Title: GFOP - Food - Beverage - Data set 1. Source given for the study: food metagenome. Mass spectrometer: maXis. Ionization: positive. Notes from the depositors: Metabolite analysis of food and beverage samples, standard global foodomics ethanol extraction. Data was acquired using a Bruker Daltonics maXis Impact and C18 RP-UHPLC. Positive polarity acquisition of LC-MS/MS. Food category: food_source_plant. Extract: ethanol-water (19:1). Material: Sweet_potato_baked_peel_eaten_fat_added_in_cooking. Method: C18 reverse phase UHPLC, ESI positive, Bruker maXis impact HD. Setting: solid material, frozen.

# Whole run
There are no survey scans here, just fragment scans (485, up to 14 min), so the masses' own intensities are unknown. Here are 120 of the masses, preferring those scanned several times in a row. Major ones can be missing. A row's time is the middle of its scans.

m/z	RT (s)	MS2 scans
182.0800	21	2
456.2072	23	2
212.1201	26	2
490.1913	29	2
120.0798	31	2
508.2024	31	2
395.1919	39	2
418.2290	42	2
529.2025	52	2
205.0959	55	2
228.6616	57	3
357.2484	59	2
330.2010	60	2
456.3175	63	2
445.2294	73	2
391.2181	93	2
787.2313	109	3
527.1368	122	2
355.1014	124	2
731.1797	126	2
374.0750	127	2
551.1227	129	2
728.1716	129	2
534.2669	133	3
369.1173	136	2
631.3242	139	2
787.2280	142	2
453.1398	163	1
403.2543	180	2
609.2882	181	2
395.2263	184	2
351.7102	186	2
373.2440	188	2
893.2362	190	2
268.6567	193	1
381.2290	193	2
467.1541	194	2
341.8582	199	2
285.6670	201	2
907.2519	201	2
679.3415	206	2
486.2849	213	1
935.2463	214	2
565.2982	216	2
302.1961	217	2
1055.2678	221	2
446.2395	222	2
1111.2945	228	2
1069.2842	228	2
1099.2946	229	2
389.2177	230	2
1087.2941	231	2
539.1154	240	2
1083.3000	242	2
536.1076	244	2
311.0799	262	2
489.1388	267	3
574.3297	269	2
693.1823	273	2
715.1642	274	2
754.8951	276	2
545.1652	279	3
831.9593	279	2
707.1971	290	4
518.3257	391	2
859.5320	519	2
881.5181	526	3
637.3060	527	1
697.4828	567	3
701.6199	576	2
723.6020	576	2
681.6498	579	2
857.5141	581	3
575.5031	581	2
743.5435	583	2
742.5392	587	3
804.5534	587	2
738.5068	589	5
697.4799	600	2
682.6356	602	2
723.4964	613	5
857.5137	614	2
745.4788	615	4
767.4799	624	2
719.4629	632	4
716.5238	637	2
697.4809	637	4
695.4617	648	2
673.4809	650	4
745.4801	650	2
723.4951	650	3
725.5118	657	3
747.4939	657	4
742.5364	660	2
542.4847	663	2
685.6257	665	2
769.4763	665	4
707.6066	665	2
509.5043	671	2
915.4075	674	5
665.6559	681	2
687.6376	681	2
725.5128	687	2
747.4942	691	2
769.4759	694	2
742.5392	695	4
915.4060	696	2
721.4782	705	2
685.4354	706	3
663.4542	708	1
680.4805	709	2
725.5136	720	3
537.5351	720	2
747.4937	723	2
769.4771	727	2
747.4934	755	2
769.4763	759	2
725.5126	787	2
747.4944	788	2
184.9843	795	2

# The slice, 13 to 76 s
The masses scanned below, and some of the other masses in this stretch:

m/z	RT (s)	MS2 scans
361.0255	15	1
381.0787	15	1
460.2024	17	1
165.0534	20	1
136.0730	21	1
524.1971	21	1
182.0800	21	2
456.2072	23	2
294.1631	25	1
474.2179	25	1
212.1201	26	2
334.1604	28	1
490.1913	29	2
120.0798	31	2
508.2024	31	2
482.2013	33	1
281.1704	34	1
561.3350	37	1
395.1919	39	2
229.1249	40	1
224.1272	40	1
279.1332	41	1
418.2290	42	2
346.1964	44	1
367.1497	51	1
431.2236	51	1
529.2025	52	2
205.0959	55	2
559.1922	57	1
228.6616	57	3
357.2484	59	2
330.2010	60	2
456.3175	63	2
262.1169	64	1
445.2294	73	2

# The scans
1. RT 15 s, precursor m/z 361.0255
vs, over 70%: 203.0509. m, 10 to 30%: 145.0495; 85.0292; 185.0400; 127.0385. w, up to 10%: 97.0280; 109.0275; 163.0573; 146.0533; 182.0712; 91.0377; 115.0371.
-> Likely inorganic or metal-containing ion. A better scan would help confirm this. (p = 0.78)

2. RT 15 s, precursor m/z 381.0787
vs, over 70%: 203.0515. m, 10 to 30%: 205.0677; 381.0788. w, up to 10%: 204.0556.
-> Composition C15H18NaO10+; not identified further. A better scan would help confirm this. (p = 0.91).
Annotated peaks:
  381.0788: C15H18NaO10+ precursor
  203.0515: C6H12NaO6+

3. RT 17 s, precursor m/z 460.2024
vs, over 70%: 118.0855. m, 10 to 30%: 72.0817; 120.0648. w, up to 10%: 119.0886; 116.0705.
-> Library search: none. Tentative formulas, best first: C17H34NO13+, score 0.61; C21H34NO8S+, score 0.08. Low-mass fragments fit 120.0648 C4H10NO3+, 118.0855 C5H12NO2+, 72.0817 C4H10N+.

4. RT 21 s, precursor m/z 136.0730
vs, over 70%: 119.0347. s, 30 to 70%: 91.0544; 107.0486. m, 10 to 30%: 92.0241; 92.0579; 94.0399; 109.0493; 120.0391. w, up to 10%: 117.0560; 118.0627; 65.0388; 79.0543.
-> Composition C8H10NO+; not identified further. (p = 0.91).
Annotated peaks:
  107.0486: C7H7O+
  91.0544: C7H7+
  65.0388: C5H5+

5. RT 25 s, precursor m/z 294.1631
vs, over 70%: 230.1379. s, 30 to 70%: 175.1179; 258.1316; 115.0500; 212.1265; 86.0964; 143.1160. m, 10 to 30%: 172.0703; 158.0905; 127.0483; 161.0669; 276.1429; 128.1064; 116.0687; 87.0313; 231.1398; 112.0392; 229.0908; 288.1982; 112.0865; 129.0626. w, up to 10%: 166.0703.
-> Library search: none. Formula: undetermined. Low-mass fragments fit 116.0687 C5H10NO2+, 86.0964 C5H12N+. Commonly read as 86.0964 (leucine or isoleucine immonium), though other structures fit.

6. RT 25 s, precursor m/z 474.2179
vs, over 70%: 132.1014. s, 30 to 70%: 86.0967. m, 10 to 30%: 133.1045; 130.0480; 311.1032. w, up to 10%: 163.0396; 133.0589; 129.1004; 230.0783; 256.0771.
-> Ion formula probably C18H36NO13+. Another ion of the same compound would help confirm this. (p = 0.58).
Annotated peaks:
  230.0783: C13H12NO3+
  132.1014: C6H14NO2+
  130.0480: C5H8NO3+
  86.0967: C5H12N+

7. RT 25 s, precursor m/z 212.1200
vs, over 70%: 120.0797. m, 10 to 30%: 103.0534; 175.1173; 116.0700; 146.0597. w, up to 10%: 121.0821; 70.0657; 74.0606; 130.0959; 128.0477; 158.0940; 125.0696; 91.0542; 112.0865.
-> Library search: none. Formula: undetermined. Low-mass fragments fit 91.0542 C7H7+, 70.0657 C4H8N+.

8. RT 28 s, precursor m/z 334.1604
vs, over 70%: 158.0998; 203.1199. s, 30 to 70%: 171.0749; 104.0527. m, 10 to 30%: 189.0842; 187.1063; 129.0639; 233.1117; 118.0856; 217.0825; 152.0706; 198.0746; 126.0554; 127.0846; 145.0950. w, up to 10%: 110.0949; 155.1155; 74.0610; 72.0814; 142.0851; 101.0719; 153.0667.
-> Composition C13H24N3O7+; not identified further. (p = 1.00).
Annotated peaks:
  233.1117: C9H17N2O5+
  198.0746: C9H12NO4+
  189.0842: C7H13N2O4+
  187.1063: C8H15N2O3+
  171.0749: C7H11N2O3+
  155.1155: C8H15N2O+
  152.0706: C8H10NO2+
  145.0950: C6H13N2O2+
  142.0851: C7H12NO2+
  129.0639: C5H9N2O2+
  127.0846: C6H11N2O+
  126.0554: C6H8NO2+
  118.0856: C5H12NO2+
  110.0949: C7H12N+
  72.0814: C4H10N+

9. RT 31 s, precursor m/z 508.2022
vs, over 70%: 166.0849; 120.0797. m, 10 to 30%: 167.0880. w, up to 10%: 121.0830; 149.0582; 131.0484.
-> Ion formula probably C21H34NO13+. Another ion of the same compound would help confirm this. (p = 0.79).
Annotated peaks:
  166.0849: C9H12NO2+
  149.0582: C9H9O2+
  131.0484: C9H7O+
  120.0797: C8H10N+

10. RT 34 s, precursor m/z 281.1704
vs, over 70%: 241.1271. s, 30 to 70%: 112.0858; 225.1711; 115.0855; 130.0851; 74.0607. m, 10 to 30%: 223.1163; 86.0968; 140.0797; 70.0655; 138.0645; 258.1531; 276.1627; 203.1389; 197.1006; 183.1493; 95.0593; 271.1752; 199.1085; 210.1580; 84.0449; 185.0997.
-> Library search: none. Formula: undetermined. Low-mass fragments fit 115.0855 C5H11N2O+, 86.0968 C5H12N+, 84.0449 C4H6NO+, 74.0607 C3H8NO+, 70.0655 C4H8N+. Commonly read as 86.0968 (leucine or isoleucine immonium), 70.0655 (proline immonium), though other structures fit.

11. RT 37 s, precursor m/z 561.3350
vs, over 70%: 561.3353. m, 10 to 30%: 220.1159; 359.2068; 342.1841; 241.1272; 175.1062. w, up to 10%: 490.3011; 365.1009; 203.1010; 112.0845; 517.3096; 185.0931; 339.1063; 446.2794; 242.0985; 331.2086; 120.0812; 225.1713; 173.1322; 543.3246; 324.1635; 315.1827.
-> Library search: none. Tentative formulas, best first: C31H49N2O5S+, score 0.57. Assuming C31H49N2O5S+: peaks explained: 543.3246 C31H47N2O4S+, 517.3096 C29H45N2O4S+, 331.2086 C21H31OS+, 203.1010 C8H15N2O4+, 185.0931 C13H13O+, 175.1062 C7H15N2O3+, 173.1322 C13H17+, 120.0812 C8H10N+. Mass differences fit H2O to 543.3246.

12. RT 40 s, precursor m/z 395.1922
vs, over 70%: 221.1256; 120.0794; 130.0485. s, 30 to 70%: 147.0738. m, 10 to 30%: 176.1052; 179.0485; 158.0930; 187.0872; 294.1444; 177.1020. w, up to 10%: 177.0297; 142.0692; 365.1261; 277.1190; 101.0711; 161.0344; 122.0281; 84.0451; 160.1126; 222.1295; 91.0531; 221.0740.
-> Tentatively Thr-Phe-Gln, CC(O)C(N)C(=O)NC(Cc1ccccc1)C(=O)NC(CCC(N)=O)C(=O)O or a related isomer (C18H26N4O6, [M+H]+). (p = 0.60). Likely class: Polypeptides.
Annotated peaks:
  294.1444: C14H20N3O4+
  221.1256: C12H17N2O2+
  221.0740: C7H13N2O6+
  179.0485: C13H7O+
  177.1020: C10H13N2O+
  177.0297: C8H5N2O3+
  176.1052: C11H14NO+
  161.0344: C8H5N2O2+
  130.0485: C5H8NO3+
  120.0794: C8H10N+
  101.0711: C4H9N2O+
  91.0531: C7H7+
  84.0451: C4H6NO+

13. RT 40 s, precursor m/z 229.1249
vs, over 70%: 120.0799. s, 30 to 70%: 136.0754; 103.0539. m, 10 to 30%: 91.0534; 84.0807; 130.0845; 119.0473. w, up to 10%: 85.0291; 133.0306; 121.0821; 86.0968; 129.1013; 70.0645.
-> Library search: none. Formula: undetermined. Low-mass fragments fit 85.0291 C4H5O2+.

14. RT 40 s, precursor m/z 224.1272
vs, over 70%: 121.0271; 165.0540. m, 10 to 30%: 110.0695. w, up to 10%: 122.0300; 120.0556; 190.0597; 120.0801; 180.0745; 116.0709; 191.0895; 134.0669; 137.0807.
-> C12H18NO3+; most likely C12H18NO3 as [M]+. No structure assigned. (p = 0.71).
Possible structures for C12H18NO3 [M]+ (probability):
  4-Hydroxybenzoylcholine, C[N+](C)(C)CCOC(=O)c1ccc(O)cc1, p=0.29
  none of these, p=0.71
Annotated peaks:
  165.0540: C9H9O3+
  121.0271: C7H5O2+
  120.0801: C8H10N+
  116.0709: C5H10NO2+

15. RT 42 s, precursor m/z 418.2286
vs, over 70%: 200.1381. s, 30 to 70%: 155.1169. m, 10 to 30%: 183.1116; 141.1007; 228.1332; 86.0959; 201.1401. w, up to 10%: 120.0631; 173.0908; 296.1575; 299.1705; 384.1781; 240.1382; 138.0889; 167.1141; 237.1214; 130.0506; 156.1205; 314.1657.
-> C17H32N5O7+; most likely C17H31N5O7 as [M+H]+. No structure assigned. A better scan would help confirm this. (p = 0.78).
Possible structures for C17H31N5O7 [M+H]+ (probability):
  CC(C)CC(NC(=O)C(CO)NC(=O)C(CCC(N)=O)NC(=O)C(C)N)C(=O)O (in silico), p=0.10
  CCC(C)C(NC(=O)C(CO)NC(=O)C(CCC(N)=O)NC(=O)C(C)N)C(=O)O (in silico), p=0.03
  none of these, p=0.87
Annotated peaks:
  299.1705: C13H23N4O4+
  296.1575: C14H22N3O4+
  228.1332: C10H18N3O3+
  200.1381: C9H18N3O2+
  183.1116: C9H15N2O2+
  173.0908: C7H13N2O3+
  167.1141: C4H15N4O3+
  155.1169: C8H15N2O+
  141.1007: C7H13N2O+
  86.0959: C5H12N+

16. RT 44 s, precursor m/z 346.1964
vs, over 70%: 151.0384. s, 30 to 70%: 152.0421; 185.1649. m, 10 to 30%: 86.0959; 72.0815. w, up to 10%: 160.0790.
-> C15H28N3O6+; most likely C15H27N3O6 as [M+H]+. No structure assigned. (p = 0.92). Likely class: Polypeptides. A better scan would help confirm this.
Annotated peaks:
  185.1649: C10H21N2O+
  151.0384: C8H7O3+
  86.0959: C5H12N+
  72.0815: C4H10N+

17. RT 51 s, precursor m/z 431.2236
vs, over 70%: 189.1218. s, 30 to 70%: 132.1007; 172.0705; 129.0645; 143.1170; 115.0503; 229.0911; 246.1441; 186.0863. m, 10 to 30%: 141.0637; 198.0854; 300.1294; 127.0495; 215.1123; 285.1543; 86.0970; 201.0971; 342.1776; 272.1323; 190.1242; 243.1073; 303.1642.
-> C17H31N6O7+; most likely C17H30N6O7 as [M+H]+. No structure assigned. (p = 0.96). Likely class: Polypeptides.
Possible structures for C17H30N6O7 [M+H]+ (probability):
  CC(C)CC(NC(=O)CNC(=O)CNC(=O)CNC(=O)CNC(=O)C(C)N)C(=O)O (in silico), p=0.15
  none of these, p=0.85
Annotated peaks:
  303.1642: C12H23N4O5+
  300.1294: C11H18N5O5+
  285.1543: C12H21N4O4+
  272.1323: C10H18N5O4+
  246.1441: C10H20N3O4+
  243.1073: C9H15N4O4+
  229.0911: C8H13N4O4+
  215.1123: C8H15N4O3+
  201.0971: C7H13N4O3+
  198.0854: C8H12N3O3+
  189.1218: C8H17N2O3+
  186.0863: C7H12N3O3+
  172.0705: C6H10N3O3+
  143.1170: C7H15N2O+
  132.1007: C6H14NO2+
  129.0645: C5H9N2O2+
  127.0495: C5H7N2O2+
  115.0503: C4H7N2O2+
  86.0970: C5H12N+

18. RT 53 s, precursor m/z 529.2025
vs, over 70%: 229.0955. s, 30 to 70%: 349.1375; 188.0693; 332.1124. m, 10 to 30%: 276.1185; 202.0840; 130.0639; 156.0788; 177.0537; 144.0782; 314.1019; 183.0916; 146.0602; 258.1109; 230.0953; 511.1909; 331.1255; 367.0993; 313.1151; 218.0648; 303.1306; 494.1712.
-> C23H33N2O12+; most likely C23H32N2O12 as [M+H]+. No structure assigned. (p = 0.98).
Annotated peaks:
  511.1909: C23H31N2O11+
  367.0993: C17H19O9+
  349.1375: C17H21N2O6+
  332.1124: C17H18NO6+
  331.1255: C17H19N2O5+
  303.1306: C16H19N2O4+
  258.1109: C15H16NO3+
  230.0953: C17H12N+
  229.0955: C13H13N2O2+
  218.0648: C8H12NO6+
  202.0840: C12H12NO2+
  188.0693: C11H10NO2+
  183.0916: C12H11N2+
  177.0537: C10H9O3+
  156.0788: C11H10N+
  146.0602: C9H8NO+
  130.0639: C9H8N+

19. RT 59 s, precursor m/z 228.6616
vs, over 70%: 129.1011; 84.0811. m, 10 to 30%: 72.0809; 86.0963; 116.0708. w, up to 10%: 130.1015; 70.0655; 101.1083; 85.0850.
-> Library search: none. Formula: undetermined.

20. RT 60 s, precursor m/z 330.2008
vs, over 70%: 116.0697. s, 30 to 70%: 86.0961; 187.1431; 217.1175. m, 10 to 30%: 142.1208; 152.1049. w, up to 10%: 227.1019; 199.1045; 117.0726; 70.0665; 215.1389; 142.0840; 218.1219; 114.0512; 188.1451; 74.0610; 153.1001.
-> Tentatively Ile-Thr-Pro, CCC(C)C(N)C(=O)NC(C(=O)N1CCCC1C(=O)O)C(C)O or a related isomer (C15H27N3O5, [M+H]+). (p = 0.52). Likely class: Carboxylic acids and derivatives.
Possible structures for C15H27N3O5 [M+H]+ (probability):
  Ile-Thr-Pro, CCC(C)C(N)C(=O)NC(C(=O)N1CCCC1C(=O)O)C(C)O, p=0.25
  Leu-Thr-Pro, CC(C)CC(N)C(=O)NC(C(=O)N1CCCC1C(=O)O)C(C)O, p=0.13
  none of these, p=0.62
Annotated peaks:
  227.1019: C10H15N2O4+
  217.1175: C9H17N2O4+
  215.1389: C10H19N2O3+
  199.1045: C9H15N2O3+
  187.1431: C9H19N2O2+
  153.1001: C8H13N2O+
  152.1049: C9H14NO+
  142.1208: C8H16NO+
  142.0840: C7H12NO2+
  116.0697: C5H10NO2+
  86.0961: C5H12N+

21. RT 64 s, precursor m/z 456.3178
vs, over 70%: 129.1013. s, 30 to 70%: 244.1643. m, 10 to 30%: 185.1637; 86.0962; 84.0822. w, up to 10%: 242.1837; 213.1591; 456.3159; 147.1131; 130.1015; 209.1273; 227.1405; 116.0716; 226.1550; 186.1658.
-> Composition C22H42N5O5+; not identified further. (p = 1.00).
Annotated peaks:
  456.3159: C22H42N5O5+ precursor
  244.1643: C11H22N3O3+
  242.1837: C12H24N3O2+
  227.1405: C16H19O+
  213.1591: C11H21N2O2+
  209.1273: C11H17N2O2+
  185.1637: C10H21N2O+
  147.1131: C6H15N2O2+
  129.1013: C6H13N2O+
  86.0962: C5H12N+

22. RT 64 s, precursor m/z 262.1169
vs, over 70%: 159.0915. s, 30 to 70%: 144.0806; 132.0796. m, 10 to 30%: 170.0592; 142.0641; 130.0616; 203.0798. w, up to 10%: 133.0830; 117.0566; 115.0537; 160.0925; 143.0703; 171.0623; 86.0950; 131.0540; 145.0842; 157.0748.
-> [M+H]+ of C13H15N3O3; probably Trp-gly, NC(Cc1c[nH]c2ccccc12)C(=O)NCC(=O)O or a near isomer. (p = 0.88). Likely class: Carboxylic acids and derivatives.
Annotated peaks:
  203.0798: C11H11N2O2+
  170.0592: C11H8NO+
  159.0915: C10H11N2+
  157.0748: C10H9N2+
  144.0806: C10H10N+
  142.0641: C10H8N+
  132.0796: C9H10N+
  115.0537: C9H7+
  86.0950: C5H12N+

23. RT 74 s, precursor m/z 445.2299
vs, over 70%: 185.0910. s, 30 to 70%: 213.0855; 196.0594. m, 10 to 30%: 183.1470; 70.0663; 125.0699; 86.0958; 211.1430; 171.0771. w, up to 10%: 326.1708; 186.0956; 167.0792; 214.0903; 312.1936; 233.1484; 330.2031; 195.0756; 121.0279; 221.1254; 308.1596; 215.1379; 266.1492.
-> C19H33N4O8+; most likely C19H32N4O8 as [M+H]+. No structure assigned. (p = 0.98). Likely class: Polypeptides.
Possible structures for C19H32N4O8 [M+H]+ (probability):
  CC(C)CC(NC(=O)C1CCCN1C(=O)C(N)CC(=O)O)C(=O)NC(C(=O)O)C(C)O (in silico), p=0.09
  CCC(C)C(NC(=O)C1CCCN1C(=O)C(N)CC(=O)O)C(=O)NC(C(=O)O)C(C)O (in silico), p=0.05
  none of these, p=0.86
Annotated peaks:
  326.1708: C15H24N3O5+
  308.1596: C15H22N3O4+
  233.1484: C10H21N2O4+
  221.1254: C12H17N2O2+
  215.1379: C10H19N2O3+
  213.0855: C9H13N2O4+
  211.1430: C11H19N2O2+
  196.0594: C9H10NO4+
  195.0756: C9H11N2O3+
  185.0910: C8H13N2O3+
  183.1470: C10H19N2O+
  167.0792: C8H11N2O2+
  125.0699: C6H9N2O+
  121.0279: C7H5O2+
  86.0958: C5H12N+

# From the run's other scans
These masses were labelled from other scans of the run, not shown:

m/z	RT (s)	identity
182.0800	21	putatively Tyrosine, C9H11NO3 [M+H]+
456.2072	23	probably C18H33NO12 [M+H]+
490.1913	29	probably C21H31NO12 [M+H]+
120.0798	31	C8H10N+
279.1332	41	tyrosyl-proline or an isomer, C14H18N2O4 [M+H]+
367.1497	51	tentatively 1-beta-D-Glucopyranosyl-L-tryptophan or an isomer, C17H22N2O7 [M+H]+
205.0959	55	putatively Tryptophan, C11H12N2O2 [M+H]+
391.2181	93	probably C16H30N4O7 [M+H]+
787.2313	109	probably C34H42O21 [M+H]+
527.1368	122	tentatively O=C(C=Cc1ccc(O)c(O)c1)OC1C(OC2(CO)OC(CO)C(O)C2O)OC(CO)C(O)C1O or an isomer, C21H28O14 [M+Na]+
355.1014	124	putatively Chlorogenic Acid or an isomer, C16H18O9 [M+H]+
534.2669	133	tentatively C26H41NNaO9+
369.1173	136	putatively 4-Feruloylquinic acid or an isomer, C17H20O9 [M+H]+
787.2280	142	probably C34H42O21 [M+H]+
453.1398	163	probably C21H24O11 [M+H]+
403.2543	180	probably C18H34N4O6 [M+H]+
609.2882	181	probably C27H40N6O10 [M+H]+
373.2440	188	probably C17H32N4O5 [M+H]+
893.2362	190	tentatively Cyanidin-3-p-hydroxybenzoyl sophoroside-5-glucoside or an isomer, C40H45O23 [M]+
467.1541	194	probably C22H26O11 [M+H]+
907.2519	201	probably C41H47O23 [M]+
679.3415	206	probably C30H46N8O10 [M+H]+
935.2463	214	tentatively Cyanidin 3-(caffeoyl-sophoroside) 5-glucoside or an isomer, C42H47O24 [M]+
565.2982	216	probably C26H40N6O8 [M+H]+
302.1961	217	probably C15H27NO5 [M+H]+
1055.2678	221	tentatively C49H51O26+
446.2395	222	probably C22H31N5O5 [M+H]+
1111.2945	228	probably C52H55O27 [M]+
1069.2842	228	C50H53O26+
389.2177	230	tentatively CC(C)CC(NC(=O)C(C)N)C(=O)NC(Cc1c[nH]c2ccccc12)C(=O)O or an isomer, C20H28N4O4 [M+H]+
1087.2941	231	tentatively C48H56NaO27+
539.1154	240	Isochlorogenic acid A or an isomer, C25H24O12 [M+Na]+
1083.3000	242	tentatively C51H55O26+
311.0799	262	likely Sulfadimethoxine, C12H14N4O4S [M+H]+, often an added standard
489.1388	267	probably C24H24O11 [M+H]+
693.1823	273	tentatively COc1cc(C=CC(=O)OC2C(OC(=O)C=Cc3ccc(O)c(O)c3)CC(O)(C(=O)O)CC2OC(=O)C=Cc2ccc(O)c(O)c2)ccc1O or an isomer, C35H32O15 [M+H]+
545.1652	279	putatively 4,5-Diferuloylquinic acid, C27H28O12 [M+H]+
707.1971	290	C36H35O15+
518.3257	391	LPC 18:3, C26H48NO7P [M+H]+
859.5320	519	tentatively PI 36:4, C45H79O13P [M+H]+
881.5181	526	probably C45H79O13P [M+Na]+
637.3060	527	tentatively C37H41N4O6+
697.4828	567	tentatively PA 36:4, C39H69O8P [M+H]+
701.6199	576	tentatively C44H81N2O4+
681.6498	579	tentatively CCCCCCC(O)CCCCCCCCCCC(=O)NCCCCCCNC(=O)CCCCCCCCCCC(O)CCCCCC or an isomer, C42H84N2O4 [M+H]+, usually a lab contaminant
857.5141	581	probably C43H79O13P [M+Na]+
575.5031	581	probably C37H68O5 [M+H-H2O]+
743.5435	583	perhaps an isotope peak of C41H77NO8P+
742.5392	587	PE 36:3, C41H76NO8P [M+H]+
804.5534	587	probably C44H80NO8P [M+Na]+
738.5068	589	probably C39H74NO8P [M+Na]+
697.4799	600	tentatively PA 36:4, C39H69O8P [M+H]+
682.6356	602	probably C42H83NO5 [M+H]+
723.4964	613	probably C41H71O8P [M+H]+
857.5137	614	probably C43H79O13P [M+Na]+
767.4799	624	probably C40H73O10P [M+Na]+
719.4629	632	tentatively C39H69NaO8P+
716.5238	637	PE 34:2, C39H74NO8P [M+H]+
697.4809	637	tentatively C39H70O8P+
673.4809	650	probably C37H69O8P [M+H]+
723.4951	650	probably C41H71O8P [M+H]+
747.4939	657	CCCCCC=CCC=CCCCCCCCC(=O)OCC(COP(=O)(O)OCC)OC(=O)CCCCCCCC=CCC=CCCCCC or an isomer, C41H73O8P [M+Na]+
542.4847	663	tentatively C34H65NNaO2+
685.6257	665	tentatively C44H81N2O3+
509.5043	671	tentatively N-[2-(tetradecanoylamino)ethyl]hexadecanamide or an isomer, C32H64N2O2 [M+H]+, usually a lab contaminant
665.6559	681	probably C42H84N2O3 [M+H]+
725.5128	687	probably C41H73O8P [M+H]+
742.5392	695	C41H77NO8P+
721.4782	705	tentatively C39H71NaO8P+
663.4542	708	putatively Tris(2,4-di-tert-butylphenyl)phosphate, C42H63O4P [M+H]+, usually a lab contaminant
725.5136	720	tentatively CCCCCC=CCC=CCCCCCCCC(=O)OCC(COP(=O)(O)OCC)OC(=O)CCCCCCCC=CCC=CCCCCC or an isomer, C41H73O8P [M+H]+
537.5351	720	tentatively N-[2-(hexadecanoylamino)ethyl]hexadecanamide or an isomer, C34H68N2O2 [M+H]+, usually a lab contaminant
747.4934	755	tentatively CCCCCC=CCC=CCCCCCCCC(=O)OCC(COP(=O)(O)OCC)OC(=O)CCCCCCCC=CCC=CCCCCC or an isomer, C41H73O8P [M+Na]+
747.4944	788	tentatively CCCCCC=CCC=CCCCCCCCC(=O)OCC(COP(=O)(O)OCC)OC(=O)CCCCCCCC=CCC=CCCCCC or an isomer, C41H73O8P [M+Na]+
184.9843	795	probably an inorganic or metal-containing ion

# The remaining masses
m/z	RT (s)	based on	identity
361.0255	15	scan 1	probably an inorganic or metal-containing ion
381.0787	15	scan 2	probably C15H18NaO10+
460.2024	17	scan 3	unlabelled
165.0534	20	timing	probably [M+H-NH3]+ of the molecule that gives 182.0800 (putatively Tyrosine)
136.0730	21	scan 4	C8H10NO+
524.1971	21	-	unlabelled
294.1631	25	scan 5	unlabelled
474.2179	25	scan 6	tentatively C18H36NO13+
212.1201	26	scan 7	unlabelled
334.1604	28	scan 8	C13H24N3O7+
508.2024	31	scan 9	tentatively C21H34NO13+
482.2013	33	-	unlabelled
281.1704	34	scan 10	unlabelled
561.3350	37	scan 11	unlabelled
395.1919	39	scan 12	tentatively Thr-Phe-Gln or an isomer, C18H26N4O6 [M+H]+
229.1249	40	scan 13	unlabelled
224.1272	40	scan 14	probably C12H18NO3 [M]+
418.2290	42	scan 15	probably C17H31N5O7 [M+H]+
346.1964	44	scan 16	probably C15H27N3O6 [M+H]+
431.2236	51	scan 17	probably C17H30N6O7 [M+H]+
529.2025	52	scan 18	probably C23H32N2O12 [M+H]+
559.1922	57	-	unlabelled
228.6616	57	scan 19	unlabelled
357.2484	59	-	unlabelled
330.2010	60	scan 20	tentatively Ile-Thr-Pro or an isomer, C15H27N3O5 [M+H]+
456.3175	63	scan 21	C22H42N5O5+
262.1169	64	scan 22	likely Trp-gly or an isomer, C13H15N3O3 [M+H]+
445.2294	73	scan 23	probably C19H32N4O8 [M+H]+
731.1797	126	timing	probably [2M+Na]+ of the molecule that gives 355.1014 (putatively Chlorogenic Acid or an isomer)
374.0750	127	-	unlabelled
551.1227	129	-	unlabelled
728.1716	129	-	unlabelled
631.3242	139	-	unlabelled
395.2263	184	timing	probably [M+Na]+ of the molecule that gives 373.2440 (C17H32N4O5)
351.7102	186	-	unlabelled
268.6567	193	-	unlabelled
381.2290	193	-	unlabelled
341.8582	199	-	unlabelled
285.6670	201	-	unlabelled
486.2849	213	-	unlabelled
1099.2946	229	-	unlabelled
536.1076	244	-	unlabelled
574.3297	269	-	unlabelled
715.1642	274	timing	probably [M+Na]+ of the molecule that gives 693.1823 (C35H32O15)
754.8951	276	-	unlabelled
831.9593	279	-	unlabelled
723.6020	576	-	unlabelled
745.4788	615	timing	probably [M+Na]+ of the molecule that gives 723.4964 (C41H71O8P)
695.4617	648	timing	probably [M+Na]+ of the molecule that gives 673.4809 (C37H69O8P)
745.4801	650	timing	probably [M+Na]+ of the molecule that gives 723.4951 (C41H71O8P)
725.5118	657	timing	probably [M+H]+ of the molecule that gives 747.4939 (C41H73O8P)
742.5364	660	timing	probably [M+NH4]+ of the molecule that gives 747.4939 (C41H73O8P)
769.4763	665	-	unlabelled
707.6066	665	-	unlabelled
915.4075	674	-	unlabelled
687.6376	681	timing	probably [M+Na]+ of the molecule that gives 665.6559 (C42H84N2O3)
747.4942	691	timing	probably [M+Na]+ of the molecule that gives 725.5128 (C41H73O8P)
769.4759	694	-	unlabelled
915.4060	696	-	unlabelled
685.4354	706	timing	probably [M+Na]+ of the molecule that gives 663.4542 (putatively Tris(2,4-di-tert-butylphenyl)phosphate), usually a lab contaminant
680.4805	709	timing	probably [M+NH4]+ of the molecule that gives 663.4542 (putatively Tris(2,4-di-tert-butylphenyl)phosphate), usually a lab contaminant
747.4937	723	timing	probably [M+Na]+ of the molecule that gives 725.5136 (C41H73O8P)
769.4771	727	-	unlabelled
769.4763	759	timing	probably [M+2Na-H]+ of the molecule that gives 747.4934 (C41H73O8P)
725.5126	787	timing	probably [M+H]+ of the molecule that gives 747.4944 (C41H73O8P)

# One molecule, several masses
- At 21 s, 2 masses probably come from one molecule, putatively Tyrosine (C9H11NO3): 182.0800 [M+H]+ and 165.0534 [M+H-NH3]+.
- At 124 s, 2 masses probably come from one molecule, putatively Chlorogenic Acid or an isomer (C16H18O9): 355.1014 [M+H]+ and 731.1797 [2M+Na]+.
- At 188 s, 2 masses probably come from one molecule, C17H32N4O5: 373.2440 [M+H]+ and 395.2263 [M+Na]+.
- At 273 s, 2 masses probably come from one molecule, tentatively COc1cc(C=CC(=O)OC2C(OC(=O)C=Cc3ccc(O)c(O)c3)CC(O)(C(=O)O)CC2OC(=O)C=Cc2ccc(O)c(O)c2)ccc1O or an isomer (C35H32O15): 693.1823 [M+H]+ and 715.1642 [M+Na]+.
- At 613 s, 2 masses probably come from one molecule, C41H71O8P: 723.4964 [M+H]+ and 745.4788 [M+Na]+.
- At 650 s, 2 masses probably come from one molecule, C37H69O8P: 673.4809 [M+H]+ and 695.4617 [M+Na]+.
- At 650 s, 2 masses probably come from one molecule, C41H71O8P: 723.4951 [M+H]+ and 745.4801 [M+Na]+.
- At 657 s, 3 masses probably come from one molecule, CCCCCC=CCC=CCCCCCCCC(=O)OCC(COP(=O)(O)OCC)OC(=O)CCCCCCCC=CCC=CCCCCC or an isomer (C41H73O8P): 747.4939 [M+Na]+, 725.5118 [M+H]+ and 742.5364 [M+NH4]+.
- At 681 s, 2 masses probably come from one molecule, C42H84N2O3: 665.6559 [M+H]+ and 687.6376 [M+Na]+.
- At 687 s, 2 masses probably come from one molecule, C41H73O8P: 725.5128 [M+H]+ and 747.4942 [M+Na]+.
- At 708 s, 3 masses probably come from one molecule, putatively Tris(2,4-di-tert-butylphenyl)phosphate (C42H63O4P), usually a lab contaminant: 663.4542 [M+H]+, 685.4354 [M+Na]+ and 680.4805 [M+NH4]+.
- At 720 s, 2 masses probably come from one molecule, tentatively CCCCCC=CCC=CCCCCCCCC(=O)OCC(COP(=O)(O)OCC)OC(=O)CCCCCCCC=CCC=CCCCCC or an isomer (C41H73O8P): 725.5136 [M+H]+ and 747.4937 [M+Na]+.
- At 755 s, 2 masses probably come from one molecule, tentatively CCCCCC=CCC=CCCCCCCCC(=O)OCC(COP(=O)(O)OCC)OC(=O)CCCCCCCC=CCC=CCCCCC or an isomer (C41H73O8P): 747.4934 [M+Na]+ and 769.4763 [M+2Na-H]+.
- At 788 s, 2 masses probably come from one molecule, tentatively CCCCCC=CCC=CCCCCCCCC(=O)OCC(COP(=O)(O)OCC)OC(=O)CCCCCCCC=CCC=CCCCCC or an isomer (C41H73O8P): 747.4944 [M+Na]+ and 725.5126 [M+H]+.